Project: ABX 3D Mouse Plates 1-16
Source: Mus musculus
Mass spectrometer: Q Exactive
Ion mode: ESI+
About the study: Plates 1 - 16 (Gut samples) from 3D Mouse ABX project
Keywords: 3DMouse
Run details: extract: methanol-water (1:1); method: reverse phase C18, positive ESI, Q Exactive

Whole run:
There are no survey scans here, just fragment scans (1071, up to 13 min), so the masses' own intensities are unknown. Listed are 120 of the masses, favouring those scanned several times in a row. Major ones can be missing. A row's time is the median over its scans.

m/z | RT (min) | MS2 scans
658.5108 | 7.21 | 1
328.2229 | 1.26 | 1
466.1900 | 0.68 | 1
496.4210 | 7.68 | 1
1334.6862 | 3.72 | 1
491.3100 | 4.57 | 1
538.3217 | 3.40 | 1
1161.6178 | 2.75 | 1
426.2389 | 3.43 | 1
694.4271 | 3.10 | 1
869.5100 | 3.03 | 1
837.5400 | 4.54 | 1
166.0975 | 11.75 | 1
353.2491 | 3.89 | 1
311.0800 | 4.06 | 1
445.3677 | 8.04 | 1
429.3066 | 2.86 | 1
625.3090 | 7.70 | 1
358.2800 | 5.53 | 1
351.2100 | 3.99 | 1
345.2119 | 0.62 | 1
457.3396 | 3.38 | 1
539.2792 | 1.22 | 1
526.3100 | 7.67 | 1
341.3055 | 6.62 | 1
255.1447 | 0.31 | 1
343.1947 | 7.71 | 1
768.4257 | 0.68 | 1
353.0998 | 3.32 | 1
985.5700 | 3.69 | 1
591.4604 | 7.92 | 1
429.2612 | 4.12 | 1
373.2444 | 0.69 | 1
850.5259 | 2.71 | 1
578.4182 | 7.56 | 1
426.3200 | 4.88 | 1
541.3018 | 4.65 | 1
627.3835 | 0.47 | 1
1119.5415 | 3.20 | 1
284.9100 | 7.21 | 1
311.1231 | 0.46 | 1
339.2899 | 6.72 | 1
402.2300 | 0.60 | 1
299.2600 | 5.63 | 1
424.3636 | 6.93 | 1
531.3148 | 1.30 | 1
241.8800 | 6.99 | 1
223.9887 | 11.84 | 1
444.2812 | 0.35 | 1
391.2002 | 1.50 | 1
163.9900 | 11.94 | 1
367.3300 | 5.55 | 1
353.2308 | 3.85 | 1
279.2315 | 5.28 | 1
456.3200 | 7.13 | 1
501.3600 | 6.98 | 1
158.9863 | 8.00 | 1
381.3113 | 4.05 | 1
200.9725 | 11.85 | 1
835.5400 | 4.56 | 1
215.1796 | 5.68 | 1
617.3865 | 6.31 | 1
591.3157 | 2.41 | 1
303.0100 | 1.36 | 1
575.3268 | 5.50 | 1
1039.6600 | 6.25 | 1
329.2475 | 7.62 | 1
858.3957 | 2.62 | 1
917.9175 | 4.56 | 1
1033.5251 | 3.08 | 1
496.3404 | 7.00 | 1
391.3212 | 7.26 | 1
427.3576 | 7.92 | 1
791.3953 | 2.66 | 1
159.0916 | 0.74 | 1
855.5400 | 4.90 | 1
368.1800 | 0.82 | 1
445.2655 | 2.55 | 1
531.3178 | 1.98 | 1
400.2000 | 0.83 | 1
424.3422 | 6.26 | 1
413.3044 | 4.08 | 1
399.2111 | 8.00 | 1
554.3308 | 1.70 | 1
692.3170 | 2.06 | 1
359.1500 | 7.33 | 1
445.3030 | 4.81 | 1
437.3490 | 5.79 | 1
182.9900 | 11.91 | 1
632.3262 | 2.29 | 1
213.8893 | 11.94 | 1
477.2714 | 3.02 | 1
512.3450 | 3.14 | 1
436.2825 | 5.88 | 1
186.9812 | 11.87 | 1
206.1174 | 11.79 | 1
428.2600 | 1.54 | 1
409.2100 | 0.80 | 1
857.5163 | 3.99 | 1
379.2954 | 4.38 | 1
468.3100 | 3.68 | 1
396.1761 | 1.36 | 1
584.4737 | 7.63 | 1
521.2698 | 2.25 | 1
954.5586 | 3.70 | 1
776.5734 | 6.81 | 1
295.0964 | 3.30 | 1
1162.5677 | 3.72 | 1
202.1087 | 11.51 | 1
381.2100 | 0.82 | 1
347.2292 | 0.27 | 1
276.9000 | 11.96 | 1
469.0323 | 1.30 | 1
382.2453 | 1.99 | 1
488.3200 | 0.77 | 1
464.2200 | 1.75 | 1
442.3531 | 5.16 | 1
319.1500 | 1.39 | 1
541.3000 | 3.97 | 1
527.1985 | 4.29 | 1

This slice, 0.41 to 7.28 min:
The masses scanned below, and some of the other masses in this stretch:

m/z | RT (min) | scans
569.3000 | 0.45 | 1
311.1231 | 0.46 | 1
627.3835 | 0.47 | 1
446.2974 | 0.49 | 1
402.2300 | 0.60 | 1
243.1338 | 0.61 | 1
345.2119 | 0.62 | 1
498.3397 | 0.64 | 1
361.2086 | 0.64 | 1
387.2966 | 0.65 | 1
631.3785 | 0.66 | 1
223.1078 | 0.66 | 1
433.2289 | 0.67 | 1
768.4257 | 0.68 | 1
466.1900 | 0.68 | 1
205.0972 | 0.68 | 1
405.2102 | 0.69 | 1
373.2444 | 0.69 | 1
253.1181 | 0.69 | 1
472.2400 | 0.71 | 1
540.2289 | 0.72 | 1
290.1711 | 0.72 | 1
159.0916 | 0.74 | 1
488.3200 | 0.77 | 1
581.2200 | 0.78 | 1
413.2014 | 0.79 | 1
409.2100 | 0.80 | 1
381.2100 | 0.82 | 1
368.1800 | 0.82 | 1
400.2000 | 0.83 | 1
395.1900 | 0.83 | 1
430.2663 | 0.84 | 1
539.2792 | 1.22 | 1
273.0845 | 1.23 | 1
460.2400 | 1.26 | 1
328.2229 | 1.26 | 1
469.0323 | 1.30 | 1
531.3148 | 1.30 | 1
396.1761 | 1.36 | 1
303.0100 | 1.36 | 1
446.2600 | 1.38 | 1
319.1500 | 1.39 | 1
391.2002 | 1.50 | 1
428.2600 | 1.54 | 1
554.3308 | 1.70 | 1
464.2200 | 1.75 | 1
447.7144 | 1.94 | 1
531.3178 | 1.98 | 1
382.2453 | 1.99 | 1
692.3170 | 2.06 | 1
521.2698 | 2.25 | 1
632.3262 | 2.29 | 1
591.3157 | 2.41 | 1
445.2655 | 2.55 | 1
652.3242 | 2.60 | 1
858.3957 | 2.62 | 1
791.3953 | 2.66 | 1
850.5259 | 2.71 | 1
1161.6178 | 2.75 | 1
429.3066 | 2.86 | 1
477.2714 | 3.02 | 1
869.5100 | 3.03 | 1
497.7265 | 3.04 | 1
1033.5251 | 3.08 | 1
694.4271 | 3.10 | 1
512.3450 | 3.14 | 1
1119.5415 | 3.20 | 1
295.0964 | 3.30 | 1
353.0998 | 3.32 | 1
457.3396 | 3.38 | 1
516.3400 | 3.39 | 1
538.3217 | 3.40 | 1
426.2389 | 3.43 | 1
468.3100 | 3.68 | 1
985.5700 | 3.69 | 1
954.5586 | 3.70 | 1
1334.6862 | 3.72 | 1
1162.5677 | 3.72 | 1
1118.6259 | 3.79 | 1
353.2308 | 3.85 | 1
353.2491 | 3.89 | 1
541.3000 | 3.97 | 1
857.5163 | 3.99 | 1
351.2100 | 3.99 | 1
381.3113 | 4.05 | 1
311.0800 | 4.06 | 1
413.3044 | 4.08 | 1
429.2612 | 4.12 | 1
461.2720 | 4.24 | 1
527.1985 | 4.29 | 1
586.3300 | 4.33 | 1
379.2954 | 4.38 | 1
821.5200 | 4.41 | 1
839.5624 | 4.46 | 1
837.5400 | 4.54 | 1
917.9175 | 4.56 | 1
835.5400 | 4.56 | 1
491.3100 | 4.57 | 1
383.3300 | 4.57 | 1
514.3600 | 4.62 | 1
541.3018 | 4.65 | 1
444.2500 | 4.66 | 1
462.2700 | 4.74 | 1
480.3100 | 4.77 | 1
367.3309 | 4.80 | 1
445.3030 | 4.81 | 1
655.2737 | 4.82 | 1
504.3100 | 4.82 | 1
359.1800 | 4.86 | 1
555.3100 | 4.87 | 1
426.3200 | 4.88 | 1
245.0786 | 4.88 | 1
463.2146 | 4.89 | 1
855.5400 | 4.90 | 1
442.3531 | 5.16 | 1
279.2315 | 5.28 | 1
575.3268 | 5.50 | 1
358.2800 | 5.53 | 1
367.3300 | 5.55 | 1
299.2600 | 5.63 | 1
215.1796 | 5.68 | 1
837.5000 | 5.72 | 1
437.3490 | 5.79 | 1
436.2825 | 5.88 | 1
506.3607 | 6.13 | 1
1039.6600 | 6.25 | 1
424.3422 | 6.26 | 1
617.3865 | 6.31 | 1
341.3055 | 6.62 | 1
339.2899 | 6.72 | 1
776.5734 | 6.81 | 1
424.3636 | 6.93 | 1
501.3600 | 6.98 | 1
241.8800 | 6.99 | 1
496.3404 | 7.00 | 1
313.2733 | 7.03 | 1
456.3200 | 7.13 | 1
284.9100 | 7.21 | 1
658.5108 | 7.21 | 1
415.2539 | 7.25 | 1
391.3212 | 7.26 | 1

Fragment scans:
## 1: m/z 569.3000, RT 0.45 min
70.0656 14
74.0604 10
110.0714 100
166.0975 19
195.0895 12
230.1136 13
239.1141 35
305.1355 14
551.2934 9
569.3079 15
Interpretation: Low-mass fragments fit 166.0975 C8H12N3O+, 110.0714 C5H8N3+, 74.0604 C3H8NO+, 70.0656 C4H8N+. Often a marker: 110.0714 (histidine immonium); isomers are possible.

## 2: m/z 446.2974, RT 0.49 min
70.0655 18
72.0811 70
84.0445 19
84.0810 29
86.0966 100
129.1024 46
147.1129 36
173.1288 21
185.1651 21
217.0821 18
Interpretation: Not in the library, but it fragments like leucylvalyllysine (CC(C)CC(N)C(=O)NC(C(=O)NC(CCCCN)C(=O)O)C(C)C) offset by +87.0320 = +C3H5NO2. (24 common, 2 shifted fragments) Ion C20H40N5O6+, neutral C20H39N5O6. The formula is firmer than the structure.
Annotated peaks: 217.0821 C8H13N2O5+; 185.1651 C10H21N2O+; 173.1288 C8H17N2O2+; 147.1129 C6H15N2O2+; 86.0966 C5H12N+; 84.0810 C5H10N+; 84.0445 C4H6NO+; 72.0811 C4H10N+; 70.0655 C4H8N+

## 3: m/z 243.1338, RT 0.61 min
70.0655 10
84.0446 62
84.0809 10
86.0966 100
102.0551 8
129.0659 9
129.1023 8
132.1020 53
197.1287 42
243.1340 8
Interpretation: Level 3: related to the [M+H]+ ion of Pyroglutamylvaline, CC(C)C(NC(=O)C1CCC(=O)N1)C(=O)O, with +CH2 (+14.0157 Da). (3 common, 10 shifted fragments) Ion C11H19N2O4+, neutral C11H18N2O4. Probably one more CH2 (methylated form or homolog); the site is not known. The formula is firmer than the structure.
Annotated peaks: 243.1340 C11H19N2O4+ precursor; 197.1287 C10H17N2O2+; 132.1020 C6H14NO2+; 129.0659 C5H9N2O2+; 86.0966 C5H12N+; 84.0809 C5H10N+; 84.0446 C4H6NO+; 70.0655 C4H8N+

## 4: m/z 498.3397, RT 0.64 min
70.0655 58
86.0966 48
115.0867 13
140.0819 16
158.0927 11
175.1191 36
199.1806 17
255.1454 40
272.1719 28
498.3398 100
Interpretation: Composition C23H44N7O5+; not identified further. Class: Polypeptides.
Annotated peaks: 498.3398 C23H44N7O5+ precursor; 272.1719 C11H22N5O3+; 255.1454 C11H19N4O3+; 199.1806 C11H23N2O+; 175.1191 C6H15N4O2+; 158.0927 C6H12N3O2+; 140.0819 C6H10N3O+; 115.0867 C5H11N2O+; 86.0966 C5H12N+; 70.0655 C4H8N+

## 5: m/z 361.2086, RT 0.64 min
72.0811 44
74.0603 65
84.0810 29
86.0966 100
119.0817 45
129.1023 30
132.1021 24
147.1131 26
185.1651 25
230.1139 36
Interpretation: Ion C15H29N4O6+, likely [M+H]+ of C15H28N4O6; structure open.
Annotated peaks: 230.1139 C9H16N3O4+; 185.1651 C10H21N2O+; 147.1131 C6H15N2O2+; 132.1021 C6H14NO2+; 119.0817 C4H11N2O2+; 86.0966 C5H12N+; 84.0810 C5H10N+; 74.0603 C3H8NO+; 72.0811 C4H10N+

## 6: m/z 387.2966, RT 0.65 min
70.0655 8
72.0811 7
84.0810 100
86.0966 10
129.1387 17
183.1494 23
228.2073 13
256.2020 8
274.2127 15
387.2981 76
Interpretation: Ion C19H39N4O4+, likely [M+H]+ of C19H38N4O4; structure open. Class: Carboxylic acids and derivatives.
Annotated peaks: 387.2981 C19H39N4O4+ precursor; 274.2127 C13H28N3O3+; 256.2020 C13H26N3O2+; 228.2073 C12H26N3O+; 183.1494 C10H19N2O+; 129.1387 C7H17N2+; 86.0966 C5H12N+; 84.0810 C5H10N+; 72.0811 C4H10N+; 70.0655 C4H8N+

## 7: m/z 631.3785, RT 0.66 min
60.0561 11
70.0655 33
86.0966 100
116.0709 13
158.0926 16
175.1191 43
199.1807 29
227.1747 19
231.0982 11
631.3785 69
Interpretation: Composition C27H51N8O9+; not identified further. Class: Polypeptides.
Annotated peaks: 631.3785 C27H51N8O9+ precursor; 199.1807 C11H23N2O+; 175.1191 C6H15N4O2+; 158.0926 C6H12N3O2+; 116.0709 C5H10NO2+; 86.0966 C5H12N+; 70.0655 C4H8N+

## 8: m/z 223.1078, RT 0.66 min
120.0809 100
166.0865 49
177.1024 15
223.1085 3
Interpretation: [M+H]+ of Glycyl-L-phenylalanine (C11H14N2O3); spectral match. C(=O)(O)C(Cc1ccccc1)NC(=O)CN. (Carboxylic acids and derivatives).
Annotated peaks: 223.1085 C11H15N2O3+ precursor; 177.1024 C10H13N2O+; 166.0865 C9H12NO2+ (*NC(Cc1ccccc1)C(=O)O); 120.0809 C8H10N+ phenylalanine immonium

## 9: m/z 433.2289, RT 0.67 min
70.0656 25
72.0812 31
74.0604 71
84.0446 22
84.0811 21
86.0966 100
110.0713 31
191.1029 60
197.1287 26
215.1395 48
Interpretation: Ion C18H33N4O8+, likely [M+H]+ of C18H32N4O8; structure open. Class: Polypeptides.
Annotated peaks: 215.1395 C10H19N2O3+; 197.1287 C10H17N2O2+; 191.1029 C7H15N2O4+; 110.0713 C5H8N3+; 86.0966 C5H12N+; 84.0811 C5H10N+; 84.0446 C4H6NO+; 74.0604 C3H8NO+; 72.0812 C4H10N+; 70.0656 C4H8N+

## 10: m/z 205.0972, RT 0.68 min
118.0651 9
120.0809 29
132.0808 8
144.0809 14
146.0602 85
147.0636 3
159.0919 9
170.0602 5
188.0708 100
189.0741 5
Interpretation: Putatively Tryptophan (C11H12N2O2, [M+H]+): NC(Cc1c[nH]c2ccccc12)C(=O)O The spectrum does not separate it from O=C(O)CNCc1c[nH]c2ccccc12. Compound class: Indoles and derivatives.
Annotated peaks: 188.0708 C11H10NO2+; 170.0602 C11H8NO+; 159.0919 C10H11N2+; 146.0602 C9H8NO+; 144.0809 C10H10N+; 132.0808 C9H10N+; 118.0651 C8H8N+

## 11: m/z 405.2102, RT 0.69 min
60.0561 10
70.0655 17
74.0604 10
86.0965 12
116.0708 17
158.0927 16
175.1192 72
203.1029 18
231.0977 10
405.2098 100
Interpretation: Ion C15H29N6O7+, likely [M+H]+ of C15H28N6O7; structure open. Class: Polypeptides.
Chance of each structure for C15H28N6O7 [M+H]+: Thr-Glu-Arg, CC(O)C(N)C(=O)NC(CCC(=O)O)C(=O)NC(CCCN=C(N)N)C(=O)O, p=0.50; other, p=0.50
Annotated peaks: 405.2098 C15H29N6O7+ precursor; 231.0977 C9H15N2O5+; 203.1029 C8H15N2O4+; 175.1192 C6H15N4O2+; 158.0927 C6H12N3O2+; 116.0708 C5H10NO2+; 86.0965 C5H12N+; 74.0604 C3H8NO+; 70.0655 C4H8N+

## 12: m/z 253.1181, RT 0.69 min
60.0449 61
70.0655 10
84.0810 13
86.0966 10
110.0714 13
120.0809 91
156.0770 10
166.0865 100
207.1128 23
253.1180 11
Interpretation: [M+H]+, C12H16N2O4, NC(CO)C(=O)NC(Cc1ccccc1)C(=O)O, Ser-phe [level 2] Regioisomers cannot be ruled out by MS2. (Organic acids and derivatives / Carboxylic acids and derivatives).
Annotated peaks: 253.1180 C12H17N2O4+ precursor; 207.1128 C11H15N2O2+; 166.0865 C9H12NO2+ (*NC(Cc1ccccc1)C(=O)O); 120.0809 C8H10N+ phenylalanine immonium; 86.0966 C5H12N+; 84.0810 C5H10N+; 70.0655 C4H8N+; 60.0449 C2H6NO+

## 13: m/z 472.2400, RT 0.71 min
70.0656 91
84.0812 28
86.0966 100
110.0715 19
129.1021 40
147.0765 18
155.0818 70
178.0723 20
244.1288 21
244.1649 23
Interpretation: Ion C20H34N5O8+, likely [M+H]+ of C20H33N5O8; structure open. Class: Polypeptides.
Annotated peaks: 244.1649 C11H22N3O3+; 244.1288 C10H18N3O4+; 178.0723 C7H8N5O+; 155.0818 C7H11N2O2+; 147.0765 C5H11N2O3+; 110.0715 C5H8N3+; 86.0966 C5H12N+; 84.0812 C5H10N+; 70.0656 C4H8N+

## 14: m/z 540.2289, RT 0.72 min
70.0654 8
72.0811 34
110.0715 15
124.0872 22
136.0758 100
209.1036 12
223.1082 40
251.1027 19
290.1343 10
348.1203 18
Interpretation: Ion C23H34N5O10+, likely [M+H]+ of C23H33N5O10; structure open. Class: Polypeptides.
Chance of each structure for C23H33N5O10 [M+H]+: CC(C)C(NC(=O)C(Cc1ccc(O)cc1)NC(=O)C(CO)NC(=O)C(N)CC(=O)O)C(=O)NCC(=O)O (in silico), p=0.16; other, p=0.84
Annotated peaks: 348.1203 C16H18N3O6+; 290.1343 C11H20N3O6+; 251.1027 C12H15N2O4+; 223.1082 C11H15N2O3+; 209.1036 C9H13N4O2+; 136.0758 C8H10NO+; 124.0872 C6H10N3+; 110.0715 C5H8N3+; 72.0811 C4H10N+; 70.0654 C4H8N+

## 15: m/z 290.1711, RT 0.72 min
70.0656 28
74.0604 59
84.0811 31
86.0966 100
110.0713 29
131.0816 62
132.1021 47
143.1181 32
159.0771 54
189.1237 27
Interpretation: Ion C12H24N3O5+, likely [M+H]+ of C12H23N3O5; structure open. Class: Carboxylic acids and derivatives.
Chance of each structure for C12H23N3O5 [M+H]+: Thr-Gly-Leu, CC(C)CC(NC(=O)CNC(=O)C(N)C(C)O)C(=O)O, p=0.29; Thr-Gly-Ile, CCC(C)C(NC(=O)CNC(=O)C(N)C(C)O)C(=O)O, p=0.13; other, p=0.58
Annotated peaks: 189.1237 C8H17N2O3+; 159.0771 C6H11N2O3+; 143.1181 C7H15N2O+; 132.1021 C6H14NO2+; 131.0816 C5H11N2O2+; 110.0713 C5H8N3+; 86.0966 C5H12N+; 84.0811 C5H10N+; 74.0604 C3H8NO+; 70.0656 C4H8N+

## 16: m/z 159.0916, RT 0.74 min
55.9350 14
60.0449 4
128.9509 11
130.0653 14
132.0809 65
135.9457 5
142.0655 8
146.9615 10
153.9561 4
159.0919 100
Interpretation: Composition C10H11N2+; not identified further.
Annotated peaks: 159.0919 C10H11N2+ precursor; 142.0655 C10H8N+; 132.0809 C9H10N+; 130.0653 C9H8N+

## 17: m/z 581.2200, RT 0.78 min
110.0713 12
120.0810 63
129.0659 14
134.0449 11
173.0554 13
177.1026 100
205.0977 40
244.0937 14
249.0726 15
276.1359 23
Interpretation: Ion C24H33N6O11+, likely [M+H]+ of C24H32N6O11; structure open. Class: Carboxylic acids and derivatives.
Chance of each structure for C24H32N6O11 [M+H]+: CC(NC(=O)C(Cc1ccccc1)NC(=O)CN)C(=O)NCC(=O)NC(CC(=O)O)C(=O)NC(CC(=O)O)C(=O)O (in silico), p=0.14; other, p=0.86
Annotated peaks: 276.1359 C16H20O4+•; 244.0937 C9H14N3O5+; 205.0977 C11H13N2O2+; 177.1026 C10H13N2O+; 173.0554 C6H9N2O4+; 134.0449 C4H8NO4+; 129.0659 C5H9N2O2+; 120.0810 C8H10N+; 110.0713 C5H8N3+

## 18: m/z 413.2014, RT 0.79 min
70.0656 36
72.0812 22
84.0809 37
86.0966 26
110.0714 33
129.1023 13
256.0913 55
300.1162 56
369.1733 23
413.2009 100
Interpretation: Ion C16H30N4NaO7+, likely [M+Na]+ of C16H30N4O7; structure open.
Annotated peaks: 413.2009 C16H30N4NaO7+ precursor; 369.1733 C14H26N4NaO6+; 300.1162 C10H19N3NaO6+; 256.0913 C8H15N3NaO5+; 110.0714 C5H8N3+; 86.0966 C5H12N+; 84.0809 C5H10N+; 72.0812 C4H10N+; 70.0656 C4H8N+

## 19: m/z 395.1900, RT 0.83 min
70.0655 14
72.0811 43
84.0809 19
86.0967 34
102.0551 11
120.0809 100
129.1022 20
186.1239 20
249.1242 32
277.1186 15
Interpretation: Composition C16H28N4NaO6+; not identified further. This ion alone may not settle the call.
Annotated peaks: 277.1186 C14H17N2O4+; 249.1242 C13H17N2O3+; 186.1239 C8H16N3O2+; 120.0809 C8H10N+; 102.0551 C4H8NO2+; 86.0967 C5H12N+; 84.0809 C5H10N+; 72.0811 C4H10N+; 70.0655 C4H8N+

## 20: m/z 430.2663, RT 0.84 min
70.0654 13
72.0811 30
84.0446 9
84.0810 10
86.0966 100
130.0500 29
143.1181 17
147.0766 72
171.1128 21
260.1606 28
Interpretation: Ion C19H36N5O6+, likely [M+H]+ of C19H35N5O6; structure open.
Annotated peaks: 260.1606 C11H22N3O4+; 171.1128 C8H15N2O2+; 147.0766 C5H11N2O3+; 143.1181 C7H15N2O+; 130.0500 C5H8NO3+; 86.0966 C5H12N+; 84.0810 C5H10N+; 84.0446 C4H6NO+; 72.0811 C4H10N+; 70.0654 C4H8N+

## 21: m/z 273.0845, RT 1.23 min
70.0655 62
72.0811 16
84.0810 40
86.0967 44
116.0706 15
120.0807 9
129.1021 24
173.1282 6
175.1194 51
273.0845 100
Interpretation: Composition C12H14N2NaO4+; not identified further. This ion alone may not settle the call.
Annotated peaks: 273.0845 C12H14N2NaO4+ precursor; 120.0807 C8H10N+; 116.0706 C5H10NO2+; 84.0810 C5H10N+; 72.0811 C4H10N+; 70.0655 C4H8N+

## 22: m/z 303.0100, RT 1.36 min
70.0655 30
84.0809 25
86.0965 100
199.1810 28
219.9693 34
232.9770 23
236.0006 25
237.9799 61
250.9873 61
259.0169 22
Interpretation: Likely iron adduct ion: FeC9H15N2O4S+.

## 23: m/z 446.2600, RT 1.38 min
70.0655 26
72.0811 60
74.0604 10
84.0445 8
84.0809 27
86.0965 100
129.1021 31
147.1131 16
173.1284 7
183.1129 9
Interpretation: Low-mass fragments fit 147.1131 C6H15N2O2+, 86.0965 C5H12N+, 84.0809 C5H10N+, 84.0445 C4H6NO+, 74.0604 C3H8NO+, 72.0811 C4H10N+, 70.0655 C4H8N+. Often a marker: 86.0965 (leucine or isoleucine immonium), 84.0809 (lysine or pipecolate immonium), 70.0655 (proline immonium); isomers are possible.

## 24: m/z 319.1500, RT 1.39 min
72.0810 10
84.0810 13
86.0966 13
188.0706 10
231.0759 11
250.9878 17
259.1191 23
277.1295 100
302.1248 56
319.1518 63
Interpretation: Ion formula probably C14H19N6O3+. This scan alone may not settle the call.
Annotated peaks: 319.1518 C14H19N6O3+ precursor; 302.1248 C14H16N5O3+; 277.1295 C13H17N4O3+; 259.1191 C13H15N4O2+; 231.0759 C12H11N2O3+; 188.0706 C11H10NO2+; 86.0966 C5H12N+; 84.0810 C5H10N+; 72.0810 C4H10N+

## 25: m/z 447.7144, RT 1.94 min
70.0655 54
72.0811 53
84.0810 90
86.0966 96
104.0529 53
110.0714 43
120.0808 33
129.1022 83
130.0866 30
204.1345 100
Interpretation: Low-mass fragments fit 130.0866 C6H12NO2+, 120.0808 C8H10N+, 110.0714 C5H8N3+, 86.0966 C5H12N+, 84.0810 C5H10N+, 72.0811 C4H10N+, 70.0655 C4H8N+. Often a marker: 120.0808 (phenylalanine immonium), 110.0714 (histidine immonium), 86.0966 (leucine or isoleucine immonium); isomers are possible.

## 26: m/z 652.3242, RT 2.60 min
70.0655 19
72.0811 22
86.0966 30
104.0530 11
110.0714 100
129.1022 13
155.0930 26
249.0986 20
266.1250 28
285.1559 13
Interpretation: Formula only (level 4): C37H42FN7OS, [M+H]+.
Annotated peaks: 266.1250 C14H19FN2S+•; 249.0986 C14H16FNS+•; 155.0930 C6H11N4O+; 110.0714 C5H8N3+; 104.0530 C4H10NS+; 86.0966 C5H12N+; 72.0811 C4H10N+; 70.0655 C4H8N+

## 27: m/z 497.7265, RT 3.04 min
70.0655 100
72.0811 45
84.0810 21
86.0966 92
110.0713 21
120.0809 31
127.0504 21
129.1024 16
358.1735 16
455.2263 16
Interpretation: Low-mass fragments fit 127.0504 C5H7N2O2+, 120.0809 C8H10N+, 110.0713 C5H8N3+, 86.0966 C5H12N+, 84.0810 C5H10N+, 72.0811 C4H10N+, 70.0655 C4H8N+. Often a marker: 120.0809 (phenylalanine immonium), 110.0713 (histidine immonium), 86.0966 (leucine or isoleucine immonium); isomers are possible.

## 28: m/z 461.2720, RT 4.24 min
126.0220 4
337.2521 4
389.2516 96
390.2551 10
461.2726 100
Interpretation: Ion C21H42NaO9+, likely [M+Na]+ of C21H42O9; structure open. This ion alone may not settle the call.
Annotated peaks: 461.2726 C21H42NaO9+ precursor; 389.2516 C18H38NaO7+

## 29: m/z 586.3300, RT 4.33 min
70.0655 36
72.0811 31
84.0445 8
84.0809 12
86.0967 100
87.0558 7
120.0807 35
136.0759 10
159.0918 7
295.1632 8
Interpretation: Low-mass fragments fit 159.0918 C10H11N2+, 136.0759 C8H10NO+, 120.0807 C8H10N+, 87.0558 C3H7N2O+, 86.0967 C5H12N+, 84.0809 C5H10N+, 84.0445 C4H6NO+, 72.0811 C4H10N+, 70.0655 C4H8N+. Often a marker: 120.0807 (phenylalanine immonium), 86.0967 (leucine or isoleucine immonium), 70.0655 (proline immonium); isomers are possible.

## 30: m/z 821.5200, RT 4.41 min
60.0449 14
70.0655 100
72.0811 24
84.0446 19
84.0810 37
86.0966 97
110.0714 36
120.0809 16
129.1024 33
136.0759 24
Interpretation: Low-mass fragments fit 136.0759 C8H10NO+, 120.0809 C8H10N+, 110.0714 C5H8N3+, 86.0966 C5H12N+, 84.0810 C5H10N+, 84.0446 C4H6NO+, 72.0811 C4H10N+, 70.0655 C4H8N+, 60.0449 C2H6NO+. Often a marker: 136.0759 (tyrosine immonium), 120.0809 (phenylalanine immonium), 110.0714 (histidine immonium); isomers are possible.

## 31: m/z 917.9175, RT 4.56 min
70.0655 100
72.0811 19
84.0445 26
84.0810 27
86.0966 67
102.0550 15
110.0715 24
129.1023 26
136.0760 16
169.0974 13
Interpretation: Low-mass fragments fit 169.0974 C8H13N2O2+, 136.0760 C8H10NO+, 110.0715 C5H8N3+, 102.0550 C4H8NO2+, 86.0966 C5H12N+, 84.0810 C5H10N+, 84.0445 C4H6NO+, 72.0811 C4H10N+, 70.0655 C4H8N+. Often a marker: 136.0760 (tyrosine immonium), 110.0715 (histidine immonium), 86.0966 (leucine or isoleucine immonium); isomers are possible.

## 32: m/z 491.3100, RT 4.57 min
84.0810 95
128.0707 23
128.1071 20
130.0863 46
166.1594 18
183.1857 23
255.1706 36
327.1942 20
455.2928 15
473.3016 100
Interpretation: Ion formula probably C27H43N2O6+.
Annotated peaks: 473.3016 C27H41N2O5+; 455.2928 C27H39N2O4+; 255.1706 C13H23N2O3+; 183.1857 C11H23N2+; 166.1594 C11H20N+; 130.0863 C6H12NO2+; 128.1071 C7H14NO+; 128.0707 C6H10NO2+; 84.0810 C5H10N+

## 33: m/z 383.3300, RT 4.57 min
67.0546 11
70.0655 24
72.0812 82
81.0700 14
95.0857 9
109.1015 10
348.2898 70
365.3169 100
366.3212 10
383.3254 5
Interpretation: Low-mass fragments fit 109.1015 C8H13+, 95.0857 C7H11+, 81.0700 C6H9+, 72.0812 C4H10N+, 70.0655 C4H8N+, 67.0546 C5H7+. Often a marker: 70.0655 (proline immonium); isomers are possible.

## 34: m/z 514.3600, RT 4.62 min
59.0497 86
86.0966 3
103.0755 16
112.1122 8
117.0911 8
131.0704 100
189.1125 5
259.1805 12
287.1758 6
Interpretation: Ion C24H52NO10+, likely [M+NH4]+ of C24H48O10; structure open.
Chance of each structure for C24H48O10 [M+NH4]+: CC(O)COC(C)COC(C)COC(C)COC(C)COC(C)COC(C)COC(C)C(=O)O (in silico), p=0.12; CC(O)COC(C)COC(C)COC(C)COC(C)COC(C)COC(C)COCCC(=O)O, p=0.05; CC(O)COC(C)COC(C)COC(C)C(=O)OC(C)COC(C)COC(C)COC(C)CO, p=0.03; other, p=0.80
Annotated peaks: 189.1125 C9H17O4+; 131.0704 C6H11O3+; 117.0911 C6H13O2+; 103.0755 C5H11O2+; 59.0497 C3H7O+

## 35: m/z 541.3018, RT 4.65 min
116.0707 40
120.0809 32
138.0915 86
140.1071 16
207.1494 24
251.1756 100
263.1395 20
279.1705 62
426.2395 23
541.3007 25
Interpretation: Ion C29H41N4O6+, likely [M+H]+ of C29H40N4O6; structure open.
Annotated peaks: 541.3007 C29H41N4O6+ precursor; 426.2395 C24H32N3O4+; 279.1705 C15H23N2O3+; 263.1395 C14H19N2O3+; 251.1756 C14H23N2O2+; 207.1494 C12H19N2O+; 140.1071 C8H14NO+; 138.0915 C8H12NO+; 120.0809 C8H10N+; 116.0707 C5H10NO2+

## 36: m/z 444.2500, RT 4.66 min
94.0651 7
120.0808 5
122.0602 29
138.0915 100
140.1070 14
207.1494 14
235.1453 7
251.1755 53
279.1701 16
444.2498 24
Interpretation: Low-mass fragments fit 140.1070 C8H14NO+, 138.0915 C8H12NO+, 122.0602 C7H8NO+, 120.0808 C8H10N+, 94.0651 C6H8N+. Candidate ion formulas, none certain: C24H34N3O5+ 0.36.

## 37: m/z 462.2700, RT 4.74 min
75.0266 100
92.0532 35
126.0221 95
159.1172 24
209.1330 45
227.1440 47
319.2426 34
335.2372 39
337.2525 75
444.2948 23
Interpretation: Low-mass fragments fit 159.1172 C12H15+.

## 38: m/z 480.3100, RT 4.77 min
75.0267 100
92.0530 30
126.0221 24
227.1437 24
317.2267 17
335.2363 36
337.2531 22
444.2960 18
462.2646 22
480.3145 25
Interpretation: No annotation.

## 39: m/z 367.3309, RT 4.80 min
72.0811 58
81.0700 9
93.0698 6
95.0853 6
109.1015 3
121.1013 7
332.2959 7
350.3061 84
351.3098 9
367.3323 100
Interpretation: Tentatively the lipid FA 18:2;O amide of putrescine (C22H42N2O2, [M+H]+).
Annotated peaks: 367.3323 C22H43N2O2+ precursor; 350.3061 C22H40NO2+; 332.2959 C22H38NO+; 121.1013 C9H13+; 95.0853 C7H11+; 93.0698 C7H9+; 81.0700 C6H9+; 72.0811 C4H10N+

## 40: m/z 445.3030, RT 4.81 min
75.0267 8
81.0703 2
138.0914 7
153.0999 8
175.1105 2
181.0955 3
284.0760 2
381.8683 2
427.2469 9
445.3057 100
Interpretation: Low-mass fragments fit 138.0914 C8H12NO+, 81.0703 C6H9+.

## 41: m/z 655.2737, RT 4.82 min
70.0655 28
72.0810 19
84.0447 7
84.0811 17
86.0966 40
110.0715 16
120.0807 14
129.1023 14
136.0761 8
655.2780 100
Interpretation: Low-mass fragments fit 136.0761 C8H10NO+, 120.0807 C8H10N+, 110.0715 C5H8N3+, 86.0966 C5H12N+, 84.0811 C5H10N+, 84.0447 C4H6NO+, 72.0810 C4H10N+, 70.0655 C4H8N+. Often a marker: 136.0761 (tyrosine immonium), 120.0807 (phenylalanine immonium), 110.0715 (histidine immonium); isomers are possible.

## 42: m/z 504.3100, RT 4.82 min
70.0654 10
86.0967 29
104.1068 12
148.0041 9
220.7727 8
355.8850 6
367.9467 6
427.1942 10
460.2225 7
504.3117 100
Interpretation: Low-mass fragments fit 104.1068 C5H14NO+, 86.0967 C5H12N+, 70.0654 C4H8N+. Often a marker: 104.1068 (choline), 86.0967 (leucine or isoleucine immonium), 70.0654 (proline immonium); isomers are possible.

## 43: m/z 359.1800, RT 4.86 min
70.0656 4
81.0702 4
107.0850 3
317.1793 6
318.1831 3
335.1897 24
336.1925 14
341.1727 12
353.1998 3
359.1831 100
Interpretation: Low-mass fragments fit 107.0850 C8H11+, 81.0702 C6H9+, 70.0656 C4H8N+. Often a marker: 70.0656 (proline immonium); isomers are possible.

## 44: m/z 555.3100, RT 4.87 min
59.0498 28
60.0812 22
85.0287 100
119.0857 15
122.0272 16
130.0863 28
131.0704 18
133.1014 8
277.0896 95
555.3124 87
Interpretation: Candidate ion formulas, none certain: C28H47N2O7S+ 0.58. Assuming C28H47N2O7S+: fragment formulas: 277.0896 C15H17O3S+, 133.1014 C10H13+, 131.0704 C6H11O3+, 130.0863 C6H12NO2+, 122.0272 C3H8NO2S+, 119.0857 C9H11+, 85.0287 C4H5O2+, 60.0812 C3H10N+, 59.0498 C3H7O+.

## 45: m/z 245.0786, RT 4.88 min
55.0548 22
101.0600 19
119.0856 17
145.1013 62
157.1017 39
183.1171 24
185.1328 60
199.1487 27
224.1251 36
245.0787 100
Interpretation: Ion formula probably C12H14NaO4+.

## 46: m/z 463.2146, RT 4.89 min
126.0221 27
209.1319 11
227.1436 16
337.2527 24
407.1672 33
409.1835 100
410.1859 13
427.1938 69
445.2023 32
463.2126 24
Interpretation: Mass differences fit 2 H2O to 427.1938, 3 H2O to 409.1835.

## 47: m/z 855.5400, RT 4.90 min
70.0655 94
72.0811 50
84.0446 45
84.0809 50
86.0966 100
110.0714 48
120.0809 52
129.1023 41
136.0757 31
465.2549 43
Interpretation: Low-mass fragments fit 136.0757 C8H10NO+, 120.0809 C8H10N+, 110.0714 C5H8N3+, 86.0966 C5H12N+, 84.0809 C5H10N+, 84.0446 C4H6NO+, 72.0811 C4H10N+, 70.0655 C4H8N+. Often a marker: 136.0757 (tyrosine immonium), 120.0809 (phenylalanine immonium), 110.0714 (histidine immonium); isomers are possible.

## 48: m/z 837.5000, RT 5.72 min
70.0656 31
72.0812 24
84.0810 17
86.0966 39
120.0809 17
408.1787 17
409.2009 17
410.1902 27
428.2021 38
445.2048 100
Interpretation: Low-mass fragments fit 120.0809 C8H10N+, 86.0966 C5H12N+, 84.0810 C5H10N+, 72.0812 C4H10N+, 70.0656 C4H8N+. Often a marker: 120.0809 (phenylalanine immonium), 86.0966 (leucine or isoleucine immonium), 84.0810 (lysine or pipecolate immonium); isomers are possible.

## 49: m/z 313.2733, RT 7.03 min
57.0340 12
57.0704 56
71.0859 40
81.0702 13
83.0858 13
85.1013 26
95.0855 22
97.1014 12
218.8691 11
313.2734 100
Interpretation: [M+H-H2O]+ of MG 16:0, C19H38O4.
Annotated peaks: 313.2734 C19H37O3+ precursor; 97.1014 C7H13+; 95.0855 C7H11+; 85.1013 C6H13+; 83.0858 C6H11+; 81.0702 C6H9+; 71.0859 C5H11+; 57.0704 C4H9+; 57.0340 C3H5O+

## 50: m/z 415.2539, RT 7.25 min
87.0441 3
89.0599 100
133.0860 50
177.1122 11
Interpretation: C18H38O10, seen as [M+H]+; assigned to Nonaethylene glycol, OCCOCCOCCOCCOCCOCCOCCOCCOCCO. Class: Organooxygen compounds.
Chance of each structure for C18H38O10 [M+H]+: Nonaethylene glycol, OCCOCCOCCOCCOCCOCCOCCOCCOCCO, p=0.92; other, p=0.08
Annotated peaks: 177.1122 C8H17O4+ (*CCOCCOCCOCCO); 133.0860 C6H13O3+ (*CCOCCOCCO); 89.0599 C4H9O2+ (*CCOCCO)

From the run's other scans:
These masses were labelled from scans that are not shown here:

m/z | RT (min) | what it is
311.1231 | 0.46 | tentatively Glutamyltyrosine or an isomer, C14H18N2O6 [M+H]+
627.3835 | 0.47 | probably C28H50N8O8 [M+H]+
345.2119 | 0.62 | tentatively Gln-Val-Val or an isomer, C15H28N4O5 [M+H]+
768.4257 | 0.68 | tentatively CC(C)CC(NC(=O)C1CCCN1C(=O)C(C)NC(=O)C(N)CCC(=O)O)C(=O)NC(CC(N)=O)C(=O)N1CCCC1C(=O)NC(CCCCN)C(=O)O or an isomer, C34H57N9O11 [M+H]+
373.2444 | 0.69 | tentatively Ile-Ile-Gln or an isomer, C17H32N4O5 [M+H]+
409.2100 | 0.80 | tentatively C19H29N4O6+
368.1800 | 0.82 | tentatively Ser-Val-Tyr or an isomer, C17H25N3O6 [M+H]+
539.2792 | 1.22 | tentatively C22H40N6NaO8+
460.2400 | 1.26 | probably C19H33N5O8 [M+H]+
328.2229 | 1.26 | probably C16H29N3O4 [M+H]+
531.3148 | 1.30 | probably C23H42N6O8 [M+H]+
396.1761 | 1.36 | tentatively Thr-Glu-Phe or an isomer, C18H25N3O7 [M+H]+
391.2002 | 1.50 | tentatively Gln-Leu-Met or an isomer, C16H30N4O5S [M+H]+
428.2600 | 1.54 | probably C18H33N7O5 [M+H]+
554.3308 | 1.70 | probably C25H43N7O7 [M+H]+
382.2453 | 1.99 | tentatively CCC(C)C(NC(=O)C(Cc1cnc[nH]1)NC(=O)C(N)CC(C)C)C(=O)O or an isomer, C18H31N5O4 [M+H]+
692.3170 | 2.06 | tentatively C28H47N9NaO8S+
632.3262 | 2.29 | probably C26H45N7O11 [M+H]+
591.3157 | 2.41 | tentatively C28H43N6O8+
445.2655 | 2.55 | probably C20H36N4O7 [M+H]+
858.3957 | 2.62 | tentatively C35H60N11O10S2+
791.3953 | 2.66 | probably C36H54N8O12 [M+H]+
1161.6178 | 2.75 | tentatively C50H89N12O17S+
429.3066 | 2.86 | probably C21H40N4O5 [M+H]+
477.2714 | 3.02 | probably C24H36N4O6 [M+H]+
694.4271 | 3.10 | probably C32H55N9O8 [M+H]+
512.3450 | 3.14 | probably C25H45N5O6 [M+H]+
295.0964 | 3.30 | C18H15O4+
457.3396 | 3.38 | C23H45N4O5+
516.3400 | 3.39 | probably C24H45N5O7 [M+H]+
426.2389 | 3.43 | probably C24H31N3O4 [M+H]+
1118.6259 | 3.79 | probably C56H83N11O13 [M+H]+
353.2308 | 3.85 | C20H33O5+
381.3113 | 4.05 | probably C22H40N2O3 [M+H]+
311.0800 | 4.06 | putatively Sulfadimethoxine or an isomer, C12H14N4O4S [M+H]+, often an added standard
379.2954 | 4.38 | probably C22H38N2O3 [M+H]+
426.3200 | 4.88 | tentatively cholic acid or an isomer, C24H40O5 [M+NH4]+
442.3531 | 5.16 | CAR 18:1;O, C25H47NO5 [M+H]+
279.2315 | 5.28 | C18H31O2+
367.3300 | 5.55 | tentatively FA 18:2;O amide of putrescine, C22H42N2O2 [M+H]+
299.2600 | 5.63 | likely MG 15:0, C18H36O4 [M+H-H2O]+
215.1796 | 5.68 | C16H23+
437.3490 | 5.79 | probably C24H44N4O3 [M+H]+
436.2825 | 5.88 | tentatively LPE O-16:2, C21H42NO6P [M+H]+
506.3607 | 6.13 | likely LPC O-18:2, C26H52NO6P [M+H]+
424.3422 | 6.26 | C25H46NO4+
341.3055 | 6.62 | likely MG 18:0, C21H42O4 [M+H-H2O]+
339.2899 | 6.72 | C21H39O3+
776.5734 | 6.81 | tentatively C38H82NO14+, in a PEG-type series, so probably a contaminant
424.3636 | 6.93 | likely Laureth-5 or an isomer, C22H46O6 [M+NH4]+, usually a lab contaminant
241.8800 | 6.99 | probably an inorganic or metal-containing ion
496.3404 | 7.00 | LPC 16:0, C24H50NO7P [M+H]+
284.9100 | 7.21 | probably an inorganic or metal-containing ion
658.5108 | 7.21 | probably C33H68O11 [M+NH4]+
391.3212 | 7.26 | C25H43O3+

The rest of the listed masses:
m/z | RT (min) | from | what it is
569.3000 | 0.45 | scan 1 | unlabelled
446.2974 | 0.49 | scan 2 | C20H40N5O6+
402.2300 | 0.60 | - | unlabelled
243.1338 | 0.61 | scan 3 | probably C11H18N2O4 [M+H]+
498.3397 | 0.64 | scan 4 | C23H44N7O5+
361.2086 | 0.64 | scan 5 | probably C15H28N4O6 [M+H]+
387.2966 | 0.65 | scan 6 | probably C19H38N4O4 [M+H]+
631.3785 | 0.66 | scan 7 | C27H51N8O9+
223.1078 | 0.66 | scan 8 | putatively Glycyl-L-phenylalanine, C11H14N2O3 [M+H]+
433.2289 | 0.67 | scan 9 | probably C18H32N4O8 [M+H]+
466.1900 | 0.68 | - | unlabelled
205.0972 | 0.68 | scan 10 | putatively Tryptophan or an isomer, C11H12N2O2 [M+H]+
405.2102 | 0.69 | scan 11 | probably C15H28N6O7 [M+H]+
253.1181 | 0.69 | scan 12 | putatively Ser-phe, C12H16N2O4 [M+H]+
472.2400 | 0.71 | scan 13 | probably C20H33N5O8 [M+H]+
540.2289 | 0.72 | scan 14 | probably C23H33N5O10 [M+H]+
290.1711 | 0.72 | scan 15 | probably C12H23N3O5 [M+H]+
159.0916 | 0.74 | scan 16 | C10H11N2+
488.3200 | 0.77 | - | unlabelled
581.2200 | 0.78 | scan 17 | probably C24H32N6O11 [M+H]+
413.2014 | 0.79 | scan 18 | probably C16H30N4O7 [M+Na]+
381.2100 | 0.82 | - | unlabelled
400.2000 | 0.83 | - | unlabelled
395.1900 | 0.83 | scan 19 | probably C16H28N4NaO6+
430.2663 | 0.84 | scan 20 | probably C19H35N5O6 [M+H]+
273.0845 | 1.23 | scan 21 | probably C12H14N2NaO4+
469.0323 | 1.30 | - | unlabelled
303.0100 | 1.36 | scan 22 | probably an iron adduct ion
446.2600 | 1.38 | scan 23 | unlabelled
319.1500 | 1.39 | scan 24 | tentatively C14H19N6O3+
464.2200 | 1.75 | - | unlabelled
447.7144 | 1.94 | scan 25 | unlabelled
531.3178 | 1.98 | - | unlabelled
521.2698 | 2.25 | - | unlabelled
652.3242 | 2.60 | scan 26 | probably C37H42FN7OS [M+H]+
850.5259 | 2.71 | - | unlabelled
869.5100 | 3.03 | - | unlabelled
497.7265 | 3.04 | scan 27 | unlabelled
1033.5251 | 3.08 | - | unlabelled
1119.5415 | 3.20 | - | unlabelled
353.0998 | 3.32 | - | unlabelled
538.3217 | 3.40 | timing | probably [M+Na]+ of the molecule that gives 516.3400 (C24H45N5O7)
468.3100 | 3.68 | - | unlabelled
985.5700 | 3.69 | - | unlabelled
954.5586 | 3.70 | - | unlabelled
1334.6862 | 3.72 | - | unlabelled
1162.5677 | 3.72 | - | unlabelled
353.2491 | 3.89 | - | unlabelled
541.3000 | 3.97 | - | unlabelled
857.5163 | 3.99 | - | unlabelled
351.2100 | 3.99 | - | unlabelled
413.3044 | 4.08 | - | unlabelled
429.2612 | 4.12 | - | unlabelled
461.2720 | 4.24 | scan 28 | probably C21H42O9 [M+Na]+
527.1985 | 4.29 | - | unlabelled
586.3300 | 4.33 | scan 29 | unlabelled
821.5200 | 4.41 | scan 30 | unlabelled
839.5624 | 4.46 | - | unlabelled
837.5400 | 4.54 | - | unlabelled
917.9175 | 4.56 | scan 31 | unlabelled
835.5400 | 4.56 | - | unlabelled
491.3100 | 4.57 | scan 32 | tentatively C27H43N2O6+
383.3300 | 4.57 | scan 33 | unlabelled
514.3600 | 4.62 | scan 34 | probably C24H48O10 [M+NH4]+
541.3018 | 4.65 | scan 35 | probably C29H40N4O6 [M+H]+
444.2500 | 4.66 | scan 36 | unlabelled
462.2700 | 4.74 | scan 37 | unlabelled
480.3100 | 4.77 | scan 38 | unlabelled
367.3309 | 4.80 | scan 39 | tentatively FA 18:2;O amide of putrescine, C22H42N2O2 [M+H]+
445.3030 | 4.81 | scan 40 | unlabelled
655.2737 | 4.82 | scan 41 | unlabelled
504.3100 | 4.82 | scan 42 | unlabelled
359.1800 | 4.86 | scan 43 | unlabelled
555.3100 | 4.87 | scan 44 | unlabelled
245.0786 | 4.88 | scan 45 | tentatively C12H14NaO4+
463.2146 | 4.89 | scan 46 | unlabelled
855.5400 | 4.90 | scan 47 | unlabelled
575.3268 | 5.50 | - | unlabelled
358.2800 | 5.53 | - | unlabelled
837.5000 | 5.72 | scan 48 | unlabelled
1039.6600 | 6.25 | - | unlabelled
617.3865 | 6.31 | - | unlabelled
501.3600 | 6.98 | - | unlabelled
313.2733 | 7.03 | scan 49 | MG 16:0, C19H38O4 [M+H-H2O]+
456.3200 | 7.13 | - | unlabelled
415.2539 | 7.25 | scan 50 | Nonaethylene glycol, C18H38O10 [M+H]+, usually a lab contaminant

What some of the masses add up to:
- At 3.39 min, 2 masses probably come from one molecule, C24H45N5O7: 516.3400 [M+H]+ and 538.3217 [M+Na]+.